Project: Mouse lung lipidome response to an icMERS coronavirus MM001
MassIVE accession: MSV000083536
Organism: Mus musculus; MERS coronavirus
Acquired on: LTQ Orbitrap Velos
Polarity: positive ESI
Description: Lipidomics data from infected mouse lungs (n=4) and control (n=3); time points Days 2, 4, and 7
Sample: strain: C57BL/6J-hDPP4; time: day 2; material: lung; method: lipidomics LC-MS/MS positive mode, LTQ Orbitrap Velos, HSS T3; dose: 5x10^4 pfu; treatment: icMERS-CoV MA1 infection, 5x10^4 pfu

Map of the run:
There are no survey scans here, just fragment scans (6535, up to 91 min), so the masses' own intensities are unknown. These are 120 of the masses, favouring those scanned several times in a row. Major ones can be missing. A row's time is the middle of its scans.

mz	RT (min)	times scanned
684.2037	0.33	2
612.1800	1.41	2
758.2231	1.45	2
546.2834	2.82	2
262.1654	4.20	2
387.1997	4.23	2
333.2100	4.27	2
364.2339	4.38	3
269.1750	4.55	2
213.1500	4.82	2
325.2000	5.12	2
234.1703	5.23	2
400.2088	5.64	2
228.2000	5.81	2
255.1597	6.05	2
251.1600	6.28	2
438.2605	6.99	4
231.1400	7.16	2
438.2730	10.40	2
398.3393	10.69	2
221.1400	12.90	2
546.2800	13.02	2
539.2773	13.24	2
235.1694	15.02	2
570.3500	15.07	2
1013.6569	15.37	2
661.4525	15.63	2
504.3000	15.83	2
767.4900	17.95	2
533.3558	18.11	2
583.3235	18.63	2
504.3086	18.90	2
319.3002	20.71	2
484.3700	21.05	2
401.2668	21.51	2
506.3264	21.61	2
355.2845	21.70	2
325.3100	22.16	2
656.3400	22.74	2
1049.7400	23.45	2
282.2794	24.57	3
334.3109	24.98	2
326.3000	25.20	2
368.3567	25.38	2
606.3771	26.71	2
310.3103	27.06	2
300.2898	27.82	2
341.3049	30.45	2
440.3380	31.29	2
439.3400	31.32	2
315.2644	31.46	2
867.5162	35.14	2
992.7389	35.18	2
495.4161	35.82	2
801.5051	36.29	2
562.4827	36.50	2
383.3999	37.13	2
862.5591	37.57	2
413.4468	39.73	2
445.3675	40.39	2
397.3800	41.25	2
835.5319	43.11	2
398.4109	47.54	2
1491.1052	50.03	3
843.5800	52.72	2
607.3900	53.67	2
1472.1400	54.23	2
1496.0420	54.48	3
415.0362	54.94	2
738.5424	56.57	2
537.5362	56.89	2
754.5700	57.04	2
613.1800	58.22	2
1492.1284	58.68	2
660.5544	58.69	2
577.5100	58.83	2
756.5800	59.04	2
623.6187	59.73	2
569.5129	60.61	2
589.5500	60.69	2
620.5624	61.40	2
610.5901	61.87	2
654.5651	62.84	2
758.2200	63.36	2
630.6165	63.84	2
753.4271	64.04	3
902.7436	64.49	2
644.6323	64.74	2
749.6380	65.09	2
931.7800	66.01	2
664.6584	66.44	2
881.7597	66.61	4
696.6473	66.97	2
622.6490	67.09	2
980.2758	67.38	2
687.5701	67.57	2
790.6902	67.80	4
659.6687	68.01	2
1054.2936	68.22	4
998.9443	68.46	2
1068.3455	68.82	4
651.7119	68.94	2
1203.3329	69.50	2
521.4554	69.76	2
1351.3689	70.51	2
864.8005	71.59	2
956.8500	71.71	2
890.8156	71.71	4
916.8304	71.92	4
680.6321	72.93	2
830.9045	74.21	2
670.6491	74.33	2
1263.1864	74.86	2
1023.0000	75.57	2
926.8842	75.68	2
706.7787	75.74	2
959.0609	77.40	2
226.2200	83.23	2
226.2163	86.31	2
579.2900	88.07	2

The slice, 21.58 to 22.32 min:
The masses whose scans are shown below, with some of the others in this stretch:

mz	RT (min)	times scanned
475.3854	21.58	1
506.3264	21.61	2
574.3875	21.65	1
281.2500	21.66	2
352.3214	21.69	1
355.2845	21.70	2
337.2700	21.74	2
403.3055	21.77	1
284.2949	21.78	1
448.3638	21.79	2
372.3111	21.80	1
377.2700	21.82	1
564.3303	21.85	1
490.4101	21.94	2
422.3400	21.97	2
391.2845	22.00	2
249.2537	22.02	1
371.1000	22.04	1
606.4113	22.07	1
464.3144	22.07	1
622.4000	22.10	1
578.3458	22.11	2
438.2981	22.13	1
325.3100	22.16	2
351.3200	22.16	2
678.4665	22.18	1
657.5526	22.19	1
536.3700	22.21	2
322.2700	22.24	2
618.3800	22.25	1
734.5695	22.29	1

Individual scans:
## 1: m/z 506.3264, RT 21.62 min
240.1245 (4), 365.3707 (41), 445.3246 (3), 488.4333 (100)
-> Composition C25H49NO7P+; not identified further. A better scan would help confirm this. Some main peaks are unassigned, so the spectrum may be mixed.

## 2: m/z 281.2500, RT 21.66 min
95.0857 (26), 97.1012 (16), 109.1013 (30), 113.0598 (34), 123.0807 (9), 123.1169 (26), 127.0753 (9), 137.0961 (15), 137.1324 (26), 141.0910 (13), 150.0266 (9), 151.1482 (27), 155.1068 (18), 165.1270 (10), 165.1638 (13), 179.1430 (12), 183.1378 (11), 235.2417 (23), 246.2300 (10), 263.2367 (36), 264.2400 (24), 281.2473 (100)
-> Assigned product ions: 263.2367 C18H31O+, 151.1482 C11H19+, 113.0598 C6H9O2+, 109.1013 C8H13+. Best ion formula, uncertain: C18H33O2+. (p = 0.80)

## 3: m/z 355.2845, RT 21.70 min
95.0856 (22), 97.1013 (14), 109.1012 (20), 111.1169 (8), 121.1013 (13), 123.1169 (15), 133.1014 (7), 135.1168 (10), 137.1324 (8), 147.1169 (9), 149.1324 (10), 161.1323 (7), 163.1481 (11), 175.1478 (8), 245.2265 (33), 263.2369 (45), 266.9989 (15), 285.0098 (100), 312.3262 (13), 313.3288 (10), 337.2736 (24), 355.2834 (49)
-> Precursor loses H2O to 337.2736. Composition C21H39O4+; not identified further. (p = 0.97)

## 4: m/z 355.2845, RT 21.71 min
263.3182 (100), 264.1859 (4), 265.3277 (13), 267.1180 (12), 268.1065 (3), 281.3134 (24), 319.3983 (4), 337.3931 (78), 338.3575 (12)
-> Composition C21H39O4+; not identified further. A better scan would help confirm this. Some main peaks are unassigned, so the spectrum may be mixed.

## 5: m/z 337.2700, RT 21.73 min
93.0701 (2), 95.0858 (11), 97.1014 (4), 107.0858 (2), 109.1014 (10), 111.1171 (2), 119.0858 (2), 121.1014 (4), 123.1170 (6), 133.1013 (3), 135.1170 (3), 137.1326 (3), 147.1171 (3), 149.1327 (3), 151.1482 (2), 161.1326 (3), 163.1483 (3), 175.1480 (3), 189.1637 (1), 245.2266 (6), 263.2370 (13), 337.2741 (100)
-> Assigned ions: 263.2370 C18H31O+, 109.1014 C8H13+, 95.0858 C7H11+. Likely the lipid MG 18:2 (C21H38O4, [M+H-H2O]+). (p = 0.72)

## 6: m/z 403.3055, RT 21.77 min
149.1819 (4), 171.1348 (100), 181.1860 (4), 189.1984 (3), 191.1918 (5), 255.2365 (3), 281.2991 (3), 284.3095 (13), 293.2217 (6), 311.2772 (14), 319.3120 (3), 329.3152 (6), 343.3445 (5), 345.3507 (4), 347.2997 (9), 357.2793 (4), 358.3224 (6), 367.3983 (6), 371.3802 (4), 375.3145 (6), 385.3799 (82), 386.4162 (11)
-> Best ion formula, uncertain: C22H43O6+. Some main peaks are unassigned, so the spectrum may be mixed.

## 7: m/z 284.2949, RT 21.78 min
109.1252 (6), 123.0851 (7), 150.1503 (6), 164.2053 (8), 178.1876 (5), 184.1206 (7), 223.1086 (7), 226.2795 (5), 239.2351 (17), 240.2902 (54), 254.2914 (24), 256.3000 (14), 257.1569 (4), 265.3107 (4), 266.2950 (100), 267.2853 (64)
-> Precursor loses CO to 256.3000. Peaks explained: 256.3000 C17H38N+, 239.2351 C16H31O+. Best ion formula, uncertain: C18H38NO+.

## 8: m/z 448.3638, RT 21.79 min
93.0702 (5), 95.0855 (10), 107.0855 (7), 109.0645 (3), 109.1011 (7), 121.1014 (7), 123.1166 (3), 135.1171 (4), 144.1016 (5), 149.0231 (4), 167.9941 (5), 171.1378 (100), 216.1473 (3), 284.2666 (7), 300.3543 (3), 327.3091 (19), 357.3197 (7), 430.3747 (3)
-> Best ion formula, uncertain: C24H50NO6+. A better scan would help confirm this. (p = 0.71)

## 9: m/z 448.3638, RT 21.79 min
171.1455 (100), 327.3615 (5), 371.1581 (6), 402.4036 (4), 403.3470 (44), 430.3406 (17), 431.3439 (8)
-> Best ion formula, uncertain: C24H50NO6+. A better scan would help confirm this. Some main peaks are unassigned, so the spectrum may be mixed.

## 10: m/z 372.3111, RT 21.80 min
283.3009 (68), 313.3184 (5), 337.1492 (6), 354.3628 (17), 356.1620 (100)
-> Best ion formula, uncertain: C21H42NO4+. Some main peaks are unassigned, so the spectrum may be mixed.

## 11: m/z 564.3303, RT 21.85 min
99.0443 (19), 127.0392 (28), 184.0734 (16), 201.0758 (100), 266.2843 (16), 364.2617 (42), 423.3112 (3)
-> Fragments: 201.0758 C9H13O5+, 184.0734 C5H15NO4P+, 127.0392 C6H7O3+, 99.0443 C5H7O2+. A weak lead: PE O-22:3;O2, C27H50NO9P, [M+H]+. (p = 0.68)

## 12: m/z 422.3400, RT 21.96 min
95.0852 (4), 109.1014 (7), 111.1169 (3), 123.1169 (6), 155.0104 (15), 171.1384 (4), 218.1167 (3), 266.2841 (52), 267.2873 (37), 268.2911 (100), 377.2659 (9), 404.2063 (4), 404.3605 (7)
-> By mass alone: 123.1169 C9H15+, 109.1014 C8H13+.

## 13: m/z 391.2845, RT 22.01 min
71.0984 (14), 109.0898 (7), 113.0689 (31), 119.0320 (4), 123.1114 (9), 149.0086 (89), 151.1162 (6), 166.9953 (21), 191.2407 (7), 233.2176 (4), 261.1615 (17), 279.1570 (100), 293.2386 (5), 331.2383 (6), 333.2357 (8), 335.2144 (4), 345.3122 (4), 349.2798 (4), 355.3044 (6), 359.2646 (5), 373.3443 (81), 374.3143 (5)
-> Composition C24H39O4+; not identified further. A better scan would help confirm this. Some main peaks are unassigned, so the spectrum may be mixed.

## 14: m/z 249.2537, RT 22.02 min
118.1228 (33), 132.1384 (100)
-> By mass alone: 132.1384 C7H18NO+, 118.1228 C6H16NO+.

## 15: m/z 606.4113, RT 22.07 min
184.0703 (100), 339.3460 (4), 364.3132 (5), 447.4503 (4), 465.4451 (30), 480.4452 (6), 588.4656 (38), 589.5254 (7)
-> Best ion formula, uncertain: C31H61NO8P+.

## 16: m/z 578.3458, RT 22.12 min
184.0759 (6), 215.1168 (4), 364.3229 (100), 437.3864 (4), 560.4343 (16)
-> Formula candidates: C28H53NO9P+ 0.13.

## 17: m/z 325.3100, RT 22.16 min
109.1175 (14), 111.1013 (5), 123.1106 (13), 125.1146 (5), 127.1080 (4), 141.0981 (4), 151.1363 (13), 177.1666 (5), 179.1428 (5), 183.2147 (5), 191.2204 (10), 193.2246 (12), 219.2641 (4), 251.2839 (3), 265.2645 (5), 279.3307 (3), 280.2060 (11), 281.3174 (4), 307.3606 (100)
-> Composition C21H41O2+; not identified further. A better scan would help confirm this. Some main peaks are unassigned, so the spectrum may be mixed.

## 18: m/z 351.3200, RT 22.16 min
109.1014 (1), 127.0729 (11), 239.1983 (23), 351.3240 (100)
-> Fragment formulas: 239.1983 C11H23N6+, 109.1014 C8H13+. Ion C19H39N6+, likely [M+H]+ of C19H38N6; structure open. (p = 0.80).
Structure candidates for C19H38N6 [M+H]+, most likely first: CC(C)(C)CC(C)(C)Nc1nc(N)nc(NC(C)(C)CC(C)(C)C)n1 (in silico) 0.18 | other 0.82

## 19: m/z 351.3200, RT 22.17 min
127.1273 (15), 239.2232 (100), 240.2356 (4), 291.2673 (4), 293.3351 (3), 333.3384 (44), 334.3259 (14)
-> Ion C19H39N6+, likely [M+H]+ of C19H38N6; structure open. A better scan would help confirm this. (p = 0.74).
Structure candidates for C19H38N6 [M+H]+, most likely first: CC(C)(C)CC(C)(C)Nc1nc(N)nc(NC(C)(C)CC(C)(C)C)n1 (in silico) 0.13 | other 0.87

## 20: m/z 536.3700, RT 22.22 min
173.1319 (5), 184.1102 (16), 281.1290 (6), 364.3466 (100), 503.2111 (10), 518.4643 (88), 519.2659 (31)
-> Composition C27H55NO7P+; not identified further. A better scan would help confirm this. Some main peaks are unassigned, so the spectrum may be mixed.

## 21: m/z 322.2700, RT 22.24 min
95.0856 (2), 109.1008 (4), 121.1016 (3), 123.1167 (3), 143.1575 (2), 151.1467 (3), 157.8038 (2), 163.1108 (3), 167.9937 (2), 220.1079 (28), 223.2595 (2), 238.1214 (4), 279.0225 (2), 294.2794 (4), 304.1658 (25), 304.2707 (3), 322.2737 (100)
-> Best ion formula, uncertain: C20H36NO2+.

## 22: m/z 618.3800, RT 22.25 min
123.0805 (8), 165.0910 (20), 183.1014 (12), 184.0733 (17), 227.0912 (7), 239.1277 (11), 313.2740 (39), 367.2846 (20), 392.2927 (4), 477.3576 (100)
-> Formula candidates: C38H52NO6+ 0.10.

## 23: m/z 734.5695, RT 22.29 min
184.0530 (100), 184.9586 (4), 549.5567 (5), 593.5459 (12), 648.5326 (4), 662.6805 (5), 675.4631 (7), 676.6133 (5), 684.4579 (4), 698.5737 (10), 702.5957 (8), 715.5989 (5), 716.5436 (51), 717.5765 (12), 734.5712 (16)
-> A weak lead: PE 35:0, C40H80NO8P, [M+H]+. (p = 0.58)

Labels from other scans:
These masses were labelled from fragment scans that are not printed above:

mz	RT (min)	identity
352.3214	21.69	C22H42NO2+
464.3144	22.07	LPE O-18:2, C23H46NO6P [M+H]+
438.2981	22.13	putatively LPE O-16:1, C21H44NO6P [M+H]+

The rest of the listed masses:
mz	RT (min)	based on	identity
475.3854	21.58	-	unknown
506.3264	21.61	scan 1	probably C25H49NO7P+ (the spectrum may be mixed)
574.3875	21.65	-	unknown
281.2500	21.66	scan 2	tentatively C18H33O2+
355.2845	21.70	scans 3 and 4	C21H39O4+
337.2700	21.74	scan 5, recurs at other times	likely MG 18:2, C21H38O4 [M+H-H2O]+ (perhaps background, or a peak's tail)
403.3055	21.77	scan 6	tentatively C22H43O6+ (the spectrum may be mixed)
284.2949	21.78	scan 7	tentatively C18H38NO+
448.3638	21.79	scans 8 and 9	tentatively C24H50NO6+
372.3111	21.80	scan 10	tentatively C21H42NO4+ (the spectrum may be mixed)
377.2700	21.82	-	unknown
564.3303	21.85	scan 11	tentatively PE O-22:3;O2, C27H50NO9P [M+H]+
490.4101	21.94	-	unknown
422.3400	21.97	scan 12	unknown
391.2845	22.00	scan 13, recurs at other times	probably C24H39O4+ (the spectrum may be mixed) (perhaps background, or a peak's tail)
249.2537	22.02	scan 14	unknown
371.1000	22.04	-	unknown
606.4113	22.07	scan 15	tentatively C31H61NO8P+
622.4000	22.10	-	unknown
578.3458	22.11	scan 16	unknown
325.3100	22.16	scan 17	probably C21H41O2+ (the spectrum may be mixed)
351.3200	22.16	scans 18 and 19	probably C19H38N6 [M+H]+
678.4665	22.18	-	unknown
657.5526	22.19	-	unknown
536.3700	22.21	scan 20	probably C27H55NO7P+ (the spectrum may be mixed)
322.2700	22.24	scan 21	tentatively C20H36NO2+
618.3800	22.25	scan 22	unknown
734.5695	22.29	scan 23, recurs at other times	tentatively PE 35:0, C40H80NO8P [M+H]+ (perhaps background, or a peak's tail)